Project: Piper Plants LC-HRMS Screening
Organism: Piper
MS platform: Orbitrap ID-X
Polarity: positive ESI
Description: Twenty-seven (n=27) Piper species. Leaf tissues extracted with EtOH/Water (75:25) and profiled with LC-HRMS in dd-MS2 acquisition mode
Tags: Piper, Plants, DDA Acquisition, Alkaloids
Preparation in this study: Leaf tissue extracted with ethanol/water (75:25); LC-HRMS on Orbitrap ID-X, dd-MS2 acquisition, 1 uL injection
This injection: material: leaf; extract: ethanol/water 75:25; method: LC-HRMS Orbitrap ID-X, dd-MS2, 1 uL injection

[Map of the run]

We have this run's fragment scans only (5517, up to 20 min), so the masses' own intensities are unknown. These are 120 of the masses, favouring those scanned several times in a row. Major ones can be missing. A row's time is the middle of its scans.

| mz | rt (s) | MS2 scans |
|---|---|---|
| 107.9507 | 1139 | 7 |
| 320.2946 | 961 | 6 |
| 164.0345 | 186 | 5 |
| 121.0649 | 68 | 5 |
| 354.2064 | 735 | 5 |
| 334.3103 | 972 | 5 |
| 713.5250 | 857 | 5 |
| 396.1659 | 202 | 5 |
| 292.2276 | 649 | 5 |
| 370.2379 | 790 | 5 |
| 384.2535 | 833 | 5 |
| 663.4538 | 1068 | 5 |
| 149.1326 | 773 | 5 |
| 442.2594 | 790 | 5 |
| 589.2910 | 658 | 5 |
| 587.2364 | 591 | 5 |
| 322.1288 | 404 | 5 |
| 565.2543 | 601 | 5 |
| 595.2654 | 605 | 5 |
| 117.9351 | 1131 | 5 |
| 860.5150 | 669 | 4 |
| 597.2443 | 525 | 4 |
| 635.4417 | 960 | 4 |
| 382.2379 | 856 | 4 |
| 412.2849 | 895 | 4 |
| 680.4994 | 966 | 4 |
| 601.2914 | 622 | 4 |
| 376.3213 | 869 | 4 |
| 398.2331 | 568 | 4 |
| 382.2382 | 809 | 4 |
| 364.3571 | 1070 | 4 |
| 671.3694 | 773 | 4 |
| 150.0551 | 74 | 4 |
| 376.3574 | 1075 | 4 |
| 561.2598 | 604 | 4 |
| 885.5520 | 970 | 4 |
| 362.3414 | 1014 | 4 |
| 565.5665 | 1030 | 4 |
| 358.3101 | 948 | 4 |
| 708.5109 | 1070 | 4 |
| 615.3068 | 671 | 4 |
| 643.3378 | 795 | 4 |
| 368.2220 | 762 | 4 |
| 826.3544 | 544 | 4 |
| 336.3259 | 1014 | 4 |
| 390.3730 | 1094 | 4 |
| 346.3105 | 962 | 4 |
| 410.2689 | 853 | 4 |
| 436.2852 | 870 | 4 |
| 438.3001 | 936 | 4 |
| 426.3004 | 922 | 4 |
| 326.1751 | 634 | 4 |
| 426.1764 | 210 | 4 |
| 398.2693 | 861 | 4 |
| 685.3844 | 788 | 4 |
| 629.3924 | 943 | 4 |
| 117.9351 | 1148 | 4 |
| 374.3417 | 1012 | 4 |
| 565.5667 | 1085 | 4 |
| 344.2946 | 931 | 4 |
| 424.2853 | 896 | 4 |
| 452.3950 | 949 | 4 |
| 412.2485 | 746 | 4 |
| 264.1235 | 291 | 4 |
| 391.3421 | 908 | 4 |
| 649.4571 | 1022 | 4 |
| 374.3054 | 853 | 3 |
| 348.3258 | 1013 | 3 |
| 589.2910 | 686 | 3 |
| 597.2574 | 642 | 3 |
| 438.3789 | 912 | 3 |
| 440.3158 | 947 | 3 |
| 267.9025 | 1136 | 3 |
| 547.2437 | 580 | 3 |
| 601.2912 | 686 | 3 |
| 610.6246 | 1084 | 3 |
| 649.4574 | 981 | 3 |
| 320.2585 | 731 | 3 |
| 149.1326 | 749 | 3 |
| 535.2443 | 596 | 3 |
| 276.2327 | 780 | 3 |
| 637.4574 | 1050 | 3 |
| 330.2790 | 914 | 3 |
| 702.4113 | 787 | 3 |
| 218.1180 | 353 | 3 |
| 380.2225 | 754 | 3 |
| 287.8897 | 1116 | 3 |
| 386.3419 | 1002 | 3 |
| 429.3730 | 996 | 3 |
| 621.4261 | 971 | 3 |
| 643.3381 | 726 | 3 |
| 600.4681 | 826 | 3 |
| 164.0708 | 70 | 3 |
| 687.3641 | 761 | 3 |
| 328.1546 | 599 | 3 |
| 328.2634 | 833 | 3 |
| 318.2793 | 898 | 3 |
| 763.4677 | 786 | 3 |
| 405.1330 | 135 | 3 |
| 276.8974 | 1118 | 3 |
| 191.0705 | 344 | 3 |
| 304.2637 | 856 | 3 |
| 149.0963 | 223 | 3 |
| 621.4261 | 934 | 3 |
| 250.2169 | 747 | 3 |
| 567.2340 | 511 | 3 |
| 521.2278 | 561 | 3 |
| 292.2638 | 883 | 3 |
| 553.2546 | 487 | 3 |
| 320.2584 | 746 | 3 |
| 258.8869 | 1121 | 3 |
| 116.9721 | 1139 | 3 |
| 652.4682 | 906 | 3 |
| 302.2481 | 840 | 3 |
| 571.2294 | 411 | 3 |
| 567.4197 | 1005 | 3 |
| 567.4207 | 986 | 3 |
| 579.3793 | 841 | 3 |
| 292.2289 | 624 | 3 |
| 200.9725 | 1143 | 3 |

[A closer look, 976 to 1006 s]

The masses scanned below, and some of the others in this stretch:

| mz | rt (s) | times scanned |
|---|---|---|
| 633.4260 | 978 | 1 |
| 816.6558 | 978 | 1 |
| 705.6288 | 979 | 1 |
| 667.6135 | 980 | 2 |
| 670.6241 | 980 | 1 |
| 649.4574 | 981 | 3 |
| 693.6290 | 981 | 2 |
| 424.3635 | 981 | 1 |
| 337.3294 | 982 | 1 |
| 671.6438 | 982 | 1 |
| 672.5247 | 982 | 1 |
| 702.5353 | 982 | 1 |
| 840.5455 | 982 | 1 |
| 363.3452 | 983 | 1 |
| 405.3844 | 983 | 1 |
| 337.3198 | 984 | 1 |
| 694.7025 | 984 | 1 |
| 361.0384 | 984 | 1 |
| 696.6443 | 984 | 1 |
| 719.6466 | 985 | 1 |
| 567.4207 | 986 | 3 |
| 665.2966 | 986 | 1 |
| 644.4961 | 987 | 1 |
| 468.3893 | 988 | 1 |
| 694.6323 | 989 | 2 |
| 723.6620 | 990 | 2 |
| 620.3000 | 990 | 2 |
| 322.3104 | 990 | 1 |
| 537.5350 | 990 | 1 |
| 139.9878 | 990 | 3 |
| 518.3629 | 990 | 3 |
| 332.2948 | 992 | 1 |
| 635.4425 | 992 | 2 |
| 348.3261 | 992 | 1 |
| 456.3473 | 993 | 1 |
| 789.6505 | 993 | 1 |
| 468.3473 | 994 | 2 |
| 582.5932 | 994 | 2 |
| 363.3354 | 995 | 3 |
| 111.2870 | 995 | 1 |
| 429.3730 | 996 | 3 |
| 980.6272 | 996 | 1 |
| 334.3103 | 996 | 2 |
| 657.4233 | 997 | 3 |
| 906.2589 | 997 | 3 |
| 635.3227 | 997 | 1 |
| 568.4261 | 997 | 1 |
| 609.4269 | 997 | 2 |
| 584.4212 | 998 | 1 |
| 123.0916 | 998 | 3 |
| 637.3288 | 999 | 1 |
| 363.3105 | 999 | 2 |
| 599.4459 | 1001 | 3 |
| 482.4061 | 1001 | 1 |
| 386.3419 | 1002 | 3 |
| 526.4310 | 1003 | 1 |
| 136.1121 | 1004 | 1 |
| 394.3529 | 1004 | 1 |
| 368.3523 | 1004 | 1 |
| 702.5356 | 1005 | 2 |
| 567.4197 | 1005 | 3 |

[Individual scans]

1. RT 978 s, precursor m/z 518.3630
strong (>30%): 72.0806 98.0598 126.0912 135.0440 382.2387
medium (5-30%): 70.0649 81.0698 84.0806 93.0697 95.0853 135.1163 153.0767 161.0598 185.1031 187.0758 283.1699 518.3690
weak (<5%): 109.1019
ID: Tentative formulas, best first: C34H48NO3+, score 0.80. Assuming C34H48NO3+: fragments: 382.2387 C24H32NO3+, 283.1699 C19H23O2+, 187.0758 C12H11O2+, 161.0598 C10H9O2+, 135.1163 C10H15+, 135.0440 C8H7O2+, 126.0912 C7H12NO+, 109.1019 C8H13+, 98.0598 C5H8NO+, 95.0853 C7H11+, 93.0697 C7H9+, 84.0806 C5H10N+, 81.0698 C6H9+, 72.0806 C4H10N+, 70.0649 C4H8N+.

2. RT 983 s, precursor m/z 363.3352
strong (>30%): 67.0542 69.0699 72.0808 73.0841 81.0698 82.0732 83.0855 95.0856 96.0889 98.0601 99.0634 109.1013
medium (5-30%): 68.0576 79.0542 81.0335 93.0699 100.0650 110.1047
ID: Small ions: 109.1013 C8H13+, 98.0601 C5H8NO+, 95.0856 C7H11+, 93.0699 C7H9+, 83.0855 C6H11+, 81.0698 C6H9+, 81.0335 C5H5O+, 79.0542 C6H7+, 72.0808 C4H10N+, 69.0699 C5H9+, 67.0542 C5H7+.

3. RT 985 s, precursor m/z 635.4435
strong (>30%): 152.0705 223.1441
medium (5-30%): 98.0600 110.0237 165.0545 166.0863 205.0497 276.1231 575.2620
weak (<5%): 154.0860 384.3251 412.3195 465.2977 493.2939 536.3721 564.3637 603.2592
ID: Small ions: 152.0705 C8H10NO2+, 110.0237 C5H4NO2+, 98.0600 C5H8NO+. Tentative formulas, best first: C39H59N2O5+, score 0.10.

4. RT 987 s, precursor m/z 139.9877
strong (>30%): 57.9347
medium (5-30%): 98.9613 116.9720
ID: Likely inorganic or metal-containing ion.

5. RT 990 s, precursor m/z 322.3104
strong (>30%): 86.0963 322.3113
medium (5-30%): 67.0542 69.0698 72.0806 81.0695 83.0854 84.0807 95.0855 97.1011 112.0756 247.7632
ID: The ion is C21H40NO+.
Fragment ions: 322.3113 precursor; 112.0756 C6H10NO+; 97.1011 C7H13+; 95.0855 C7H11+; 86.0963 C5H12N+; 84.0807 C5H10N+; 83.0854 C6H11+; 81.0695 C6H9+; 72.0806 C4H10N+; 69.0698 C5H9+; 67.0542 C5H7+

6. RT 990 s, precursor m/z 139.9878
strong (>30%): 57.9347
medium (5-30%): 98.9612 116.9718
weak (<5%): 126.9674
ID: Likely inorganic or metal-containing ion.

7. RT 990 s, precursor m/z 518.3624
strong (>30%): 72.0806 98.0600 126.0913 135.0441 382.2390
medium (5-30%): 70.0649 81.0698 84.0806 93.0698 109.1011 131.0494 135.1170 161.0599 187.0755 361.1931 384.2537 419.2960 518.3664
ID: Small ions: 135.1170 C10H15+, 126.0913 C7H12NO+, 109.1011 C8H13+, 98.0600 C5H8NO+, 93.0698 C7H9+, 84.0806 C5H10N+, 81.0698 C6H9+, 72.0806 C4H10N+, 70.0649 C4H8N+. Commonly read as 84.0806 (lysine or pipecolate immonium), 70.0649 (proline immonium), though other structures fit.

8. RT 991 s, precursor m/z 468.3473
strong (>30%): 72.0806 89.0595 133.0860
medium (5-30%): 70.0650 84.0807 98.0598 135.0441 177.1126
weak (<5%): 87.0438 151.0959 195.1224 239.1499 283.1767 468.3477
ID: Best ion formula, uncertain: C30H46NO3+.
Fragment ions: 468.3477 precursor; 135.0441 C8H7O2+; 98.0598 C5H8NO+; 84.0807 C5H10N+; 72.0806 C4H10N+; 70.0650 C4H8N+

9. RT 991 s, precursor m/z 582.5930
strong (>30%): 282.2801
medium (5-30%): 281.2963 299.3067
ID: Best ion formula, uncertain: C36H76N3O2+.

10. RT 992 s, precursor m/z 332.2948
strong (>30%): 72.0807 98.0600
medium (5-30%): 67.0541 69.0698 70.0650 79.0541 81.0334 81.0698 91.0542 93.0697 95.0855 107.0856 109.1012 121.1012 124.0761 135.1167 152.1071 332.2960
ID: Likely formula C22H37NO ([M+H]+, ion C22H38NO+).
Fragment ions: 332.2960 precursor; 152.1071 C9H14NO+; 135.1167 C10H15+; 124.0761 C7H10NO+; 121.1012 C9H13+; 109.1012 C8H13+; 107.0856 C8H11+; 98.0600 C5H8NO+; 95.0855 C7H11+; 93.0697 C7H9+; 91.0542 C7H7+; 81.0698 C6H9+; 81.0334 C5H5O+; 79.0541 C6H7+; 72.0807 C4H10N+; 70.0650 C4H8N+; 69.0698 C5H9+; 67.0541 C5H7+

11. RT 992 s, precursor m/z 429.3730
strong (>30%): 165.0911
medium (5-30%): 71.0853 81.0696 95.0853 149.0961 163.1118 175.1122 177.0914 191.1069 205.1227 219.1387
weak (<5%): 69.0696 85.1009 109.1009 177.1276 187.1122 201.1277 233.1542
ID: The ion is C29H49O2+. Class: Prenol lipids.
Fragment ions: 219.1387 C14H19O2+; 205.1227 C13H17O2+; 191.1069 C12H15O2+; 177.0914 C11H13O2+; 175.1122 C12H15O+; 165.0911 C10H13O2+; 163.1118 C11H15O+; 149.0961 C10H13O+; 109.1009 C8H13+; 95.0853 C7H11+; 81.0696 C6H9+; 71.0853 C5H11+

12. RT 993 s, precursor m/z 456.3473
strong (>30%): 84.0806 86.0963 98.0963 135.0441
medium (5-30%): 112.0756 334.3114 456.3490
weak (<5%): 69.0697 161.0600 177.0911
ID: Likely formula C29H45NO3 ([M+H]+, ion C29H46NO3+). Class: Benzodioxoles.
Fragment ions: 456.3490 precursor; 334.3114 C22H40NO+; 135.0441 C8H7O2+; 112.0756 C6H10NO+; 98.0963 C6H12N+; 86.0963 C5H12N+; 84.0806 C5H10N+
Possible structures for C29H45NO3 [M+H]+ (probability): O=C(CCCCCCCCCCCCCCC=Cc1ccc2c(c1)OCO2)N1CCCCC1 (in silico) (0.14); something else (0.86)

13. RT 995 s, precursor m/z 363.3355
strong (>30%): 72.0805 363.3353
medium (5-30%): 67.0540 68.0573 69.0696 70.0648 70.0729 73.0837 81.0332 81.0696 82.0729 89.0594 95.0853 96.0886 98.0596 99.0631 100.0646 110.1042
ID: Small ions: 98.0596 C5H8NO+, 95.0853 C7H11+, 89.0594 C4H9O2+, 81.0696 C6H9+, 81.0332 C5H5O+, 72.0805 C4H10N+, 70.0648 C4H8N+, 69.0696 C5H9+, 67.0540 C5H7+. Commonly read as 89.0594 (polyethylene glycol unit), 70.0648 (proline immonium), though other structures fit.

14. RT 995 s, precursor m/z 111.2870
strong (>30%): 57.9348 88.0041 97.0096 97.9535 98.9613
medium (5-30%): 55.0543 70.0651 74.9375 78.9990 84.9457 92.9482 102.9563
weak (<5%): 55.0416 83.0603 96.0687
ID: Unknown.

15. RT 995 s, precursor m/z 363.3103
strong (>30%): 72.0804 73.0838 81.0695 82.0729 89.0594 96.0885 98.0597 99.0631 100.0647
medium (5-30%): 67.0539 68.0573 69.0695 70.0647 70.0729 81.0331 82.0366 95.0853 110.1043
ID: Small ions: 98.0597 C5H8NO+, 95.0853 C7H11+, 89.0594 C4H9O2+, 81.0695 C6H9+, 81.0331 C5H5O+, 72.0804 C4H10N+, 70.0647 C4H8N+, 69.0695 C5H9+, 67.0539 C5H7+. Commonly read as 89.0594 (polyethylene glycol unit), 70.0647 (proline immonium), though other structures fit.

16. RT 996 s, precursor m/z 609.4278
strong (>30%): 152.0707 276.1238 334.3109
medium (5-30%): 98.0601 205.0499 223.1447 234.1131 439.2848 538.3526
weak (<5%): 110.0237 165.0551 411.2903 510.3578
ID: Small ions: 152.0707 C8H10NO2+, 98.0601 C5H8NO+. Tentative formulas, best first: C37H57N2O5+, score 0.21.

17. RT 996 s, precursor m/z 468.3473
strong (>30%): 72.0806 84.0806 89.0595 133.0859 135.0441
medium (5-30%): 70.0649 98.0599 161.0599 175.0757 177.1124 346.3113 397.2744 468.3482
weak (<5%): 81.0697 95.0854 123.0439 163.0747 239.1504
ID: Best ion formula, uncertain: C30H46NO3+.
Fragment ions: 468.3482 precursor; 397.2744 C26H37O3+ loss of C4H9N; 346.3113 C23H40NO+; 175.0757 C11H11O2+; 161.0599 C10H9O2+; 135.0441 C8H7O2+; 98.0599 C5H8NO+; 95.0854 C7H11+; 84.0806 C5H10N+; 81.0697 C6H9+; 72.0806 C4H10N+; 70.0649 C4H8N+

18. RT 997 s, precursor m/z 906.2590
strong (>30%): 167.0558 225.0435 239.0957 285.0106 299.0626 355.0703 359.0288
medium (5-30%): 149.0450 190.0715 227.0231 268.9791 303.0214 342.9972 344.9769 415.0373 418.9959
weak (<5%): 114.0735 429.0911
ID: Likely siloxane background ion.

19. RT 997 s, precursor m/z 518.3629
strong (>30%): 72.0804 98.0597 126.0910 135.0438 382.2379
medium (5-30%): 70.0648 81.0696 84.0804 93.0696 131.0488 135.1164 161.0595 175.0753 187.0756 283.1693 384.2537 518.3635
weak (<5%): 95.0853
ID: Tentative formulas, best first: C34H48NO3+, score 0.82. Assuming C34H48NO3+: peaks explained: 384.2537 C24H34NO3+, 382.2379 C24H32NO3+, 283.1693 C19H23O2+, 187.0756 C12H11O2+, 175.0753 C11H11O2+, 161.0595 C10H9O2+, 135.1164 C10H15+, 135.0438 C8H7O2+, 131.0488 C9H7O+, 126.0910 C7H12NO+, 98.0597 C5H8NO+, 95.0853 C7H11+, 93.0696 C7H9+, 84.0804 C5H10N+, 81.0696 C6H9+, 72.0804 C4H10N+, 70.0648 C4H8N+.

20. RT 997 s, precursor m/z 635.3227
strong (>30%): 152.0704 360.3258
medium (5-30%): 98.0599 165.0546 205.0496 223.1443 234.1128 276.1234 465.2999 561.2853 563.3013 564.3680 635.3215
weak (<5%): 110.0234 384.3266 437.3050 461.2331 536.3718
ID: Small ions: 152.0704 C8H10NO2+, 98.0599 C5H8NO+.

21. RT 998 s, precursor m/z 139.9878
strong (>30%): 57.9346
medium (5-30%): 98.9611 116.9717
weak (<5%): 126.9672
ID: Likely inorganic or metal-containing ion.

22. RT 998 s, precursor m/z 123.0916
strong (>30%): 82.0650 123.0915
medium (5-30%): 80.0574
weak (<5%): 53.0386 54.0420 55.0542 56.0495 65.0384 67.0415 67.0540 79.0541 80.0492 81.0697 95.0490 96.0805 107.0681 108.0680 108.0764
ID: Tentative formulas, best first: C7H11N2+, score 0.78. Top candidate: [M+H]+ of C7H10N2. Assuming C7H11N2+: fragments: 82.0650 C5H8N+, 81.0697 C6H9+, 80.0492 C5H6N+, 79.0541 C6H7+, 67.0540 C5H7+, 65.0384 C5H5+, 55.0542 C4H7+, 53.0386 C4H5+. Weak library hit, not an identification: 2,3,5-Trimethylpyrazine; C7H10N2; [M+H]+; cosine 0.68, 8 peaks.

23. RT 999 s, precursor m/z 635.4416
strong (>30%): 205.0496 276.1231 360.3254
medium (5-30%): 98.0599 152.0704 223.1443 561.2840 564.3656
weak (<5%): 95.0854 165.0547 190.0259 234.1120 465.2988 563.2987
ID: Best ion formula, uncertain: C39H59N2O5+.
Fragment ions: 360.3254 C24H42NO+; 276.1231 C15H18NO4+; 234.1120 C13H16NO3+; 223.1443 C12H19N2O2+; 205.0496 C11H9O4+; 152.0704 C8H10NO2+; 98.0599 C5H8NO+

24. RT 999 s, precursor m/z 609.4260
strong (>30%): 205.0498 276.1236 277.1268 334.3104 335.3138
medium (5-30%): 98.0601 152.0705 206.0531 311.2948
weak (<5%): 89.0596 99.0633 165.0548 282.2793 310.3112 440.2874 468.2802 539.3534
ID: Small ions: 152.0705 C8H10NO2+, 98.0601 C5H8NO+.

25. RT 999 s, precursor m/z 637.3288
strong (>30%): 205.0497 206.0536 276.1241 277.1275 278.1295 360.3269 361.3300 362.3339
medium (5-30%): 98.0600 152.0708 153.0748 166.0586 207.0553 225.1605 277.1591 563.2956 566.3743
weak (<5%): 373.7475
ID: Small ions: 152.0708 C8H10NO2+, 98.0600 C5H8NO+.

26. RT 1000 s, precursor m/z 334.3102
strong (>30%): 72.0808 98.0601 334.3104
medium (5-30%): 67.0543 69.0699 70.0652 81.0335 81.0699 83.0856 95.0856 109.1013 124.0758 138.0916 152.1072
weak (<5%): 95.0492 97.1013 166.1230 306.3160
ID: The ion is C22H40NO+. Class: Pyrrolidines.
Fragment ions: 334.3104 precursor; 306.3160 C21H40N+ loss of CO; 166.1230 C10H16NO+; 152.1072 C9H14NO+; 138.0916 C8H12NO+; 124.0758 C7H10NO+; 109.1013 C8H13+; 98.0601 C5H8NO+; 95.0856 C7H11+; 95.0492 C6H7O+; 83.0856 C6H11+; 81.0699 C6H9+; 81.0335 C5H5O+; 72.0808 C4H10N+; 70.0652 C4H8N+; 69.0699 C5H9+; 67.0543 C5H7+

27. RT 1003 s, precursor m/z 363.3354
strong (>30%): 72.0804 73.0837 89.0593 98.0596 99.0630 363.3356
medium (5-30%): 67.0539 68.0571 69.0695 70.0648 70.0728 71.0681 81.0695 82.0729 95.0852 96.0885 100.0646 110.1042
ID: Small ions: 98.0596 C5H8NO+, 95.0852 C7H11+, 89.0593 C4H9O2+, 81.0695 C6H9+, 72.0804 C4H10N+, 70.0648 C4H8N+, 69.0695 C5H9+, 67.0539 C5H7+. Commonly read as 89.0593 (polyethylene glycol unit), 70.0648 (proline immonium), though other structures fit.

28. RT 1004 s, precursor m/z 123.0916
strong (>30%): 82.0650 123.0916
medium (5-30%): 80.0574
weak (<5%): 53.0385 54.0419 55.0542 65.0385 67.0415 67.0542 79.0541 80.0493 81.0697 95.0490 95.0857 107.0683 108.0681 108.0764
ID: Tentative formulas, best first: C7H11N2+, score 0.82. Top candidate: [M+H]+ of C7H10N2. Assuming C7H11N2+: assigned product ions: 82.0650 C5H8N+, 81.0697 C6H9+, 80.0493 C5H6N+, 79.0541 C6H7+, 67.0542 C5H7+, 65.0385 C5H5+, 55.0542 C4H7+, 53.0385 C4H5+. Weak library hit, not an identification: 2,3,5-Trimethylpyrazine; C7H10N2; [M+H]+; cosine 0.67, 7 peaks.

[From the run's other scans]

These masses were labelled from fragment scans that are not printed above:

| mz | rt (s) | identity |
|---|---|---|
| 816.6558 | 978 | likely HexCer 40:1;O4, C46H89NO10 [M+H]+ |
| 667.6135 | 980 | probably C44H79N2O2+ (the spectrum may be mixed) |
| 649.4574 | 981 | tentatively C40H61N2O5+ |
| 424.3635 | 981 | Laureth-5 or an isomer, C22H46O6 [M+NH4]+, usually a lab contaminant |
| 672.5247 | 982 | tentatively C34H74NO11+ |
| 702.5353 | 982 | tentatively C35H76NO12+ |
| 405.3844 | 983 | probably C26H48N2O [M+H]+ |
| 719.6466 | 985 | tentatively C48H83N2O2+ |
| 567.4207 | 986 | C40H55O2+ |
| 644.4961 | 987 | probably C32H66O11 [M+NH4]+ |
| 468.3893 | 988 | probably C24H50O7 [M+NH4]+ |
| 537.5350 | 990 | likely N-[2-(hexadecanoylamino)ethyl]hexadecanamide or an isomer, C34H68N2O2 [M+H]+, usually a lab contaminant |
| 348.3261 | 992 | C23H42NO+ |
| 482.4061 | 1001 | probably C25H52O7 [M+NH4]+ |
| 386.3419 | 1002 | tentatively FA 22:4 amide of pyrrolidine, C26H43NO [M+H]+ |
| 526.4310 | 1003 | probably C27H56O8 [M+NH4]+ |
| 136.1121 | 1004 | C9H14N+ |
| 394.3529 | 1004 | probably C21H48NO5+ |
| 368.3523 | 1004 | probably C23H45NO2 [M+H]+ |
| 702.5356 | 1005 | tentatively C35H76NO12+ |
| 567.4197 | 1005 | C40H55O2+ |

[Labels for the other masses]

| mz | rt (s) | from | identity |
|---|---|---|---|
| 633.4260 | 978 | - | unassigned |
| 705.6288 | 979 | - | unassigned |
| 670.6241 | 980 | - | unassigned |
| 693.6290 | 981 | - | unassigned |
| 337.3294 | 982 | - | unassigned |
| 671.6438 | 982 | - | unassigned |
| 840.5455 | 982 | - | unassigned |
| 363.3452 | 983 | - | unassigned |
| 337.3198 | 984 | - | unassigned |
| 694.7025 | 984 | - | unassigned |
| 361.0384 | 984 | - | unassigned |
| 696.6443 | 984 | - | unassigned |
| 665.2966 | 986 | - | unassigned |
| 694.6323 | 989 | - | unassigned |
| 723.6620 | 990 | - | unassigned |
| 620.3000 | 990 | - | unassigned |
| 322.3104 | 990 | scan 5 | C21H40NO+ |
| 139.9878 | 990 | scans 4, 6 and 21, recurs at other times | probably an inorganic or metal-containing ion (perhaps background, or a peak's tail) |
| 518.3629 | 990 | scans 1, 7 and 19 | unassigned |
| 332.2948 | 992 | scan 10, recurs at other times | probably C22H37NO [M+H]+ (perhaps background, or a peak's tail) |
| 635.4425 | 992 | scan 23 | tentatively C39H59N2O5+ |
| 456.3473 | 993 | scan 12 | probably C29H45NO3 [M+H]+ |
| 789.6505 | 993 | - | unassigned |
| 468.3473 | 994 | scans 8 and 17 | tentatively C30H46NO3+ |
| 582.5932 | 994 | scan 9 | tentatively C36H76N3O2+ |
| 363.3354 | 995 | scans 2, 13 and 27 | unassigned |
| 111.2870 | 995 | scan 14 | unassigned |
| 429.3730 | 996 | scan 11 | C29H49O2+ |
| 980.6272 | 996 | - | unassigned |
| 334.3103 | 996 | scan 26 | C22H40NO+ |
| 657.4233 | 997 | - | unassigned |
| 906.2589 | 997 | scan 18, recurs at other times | probably a siloxane background ion (perhaps background, or a peak's tail) |
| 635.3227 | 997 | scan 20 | unassigned |
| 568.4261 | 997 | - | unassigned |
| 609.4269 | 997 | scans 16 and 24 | unassigned |
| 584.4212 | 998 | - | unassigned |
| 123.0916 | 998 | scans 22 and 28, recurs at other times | unassigned (perhaps background, or a peak's tail) |
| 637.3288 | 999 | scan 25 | unassigned |
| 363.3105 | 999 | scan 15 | unassigned |
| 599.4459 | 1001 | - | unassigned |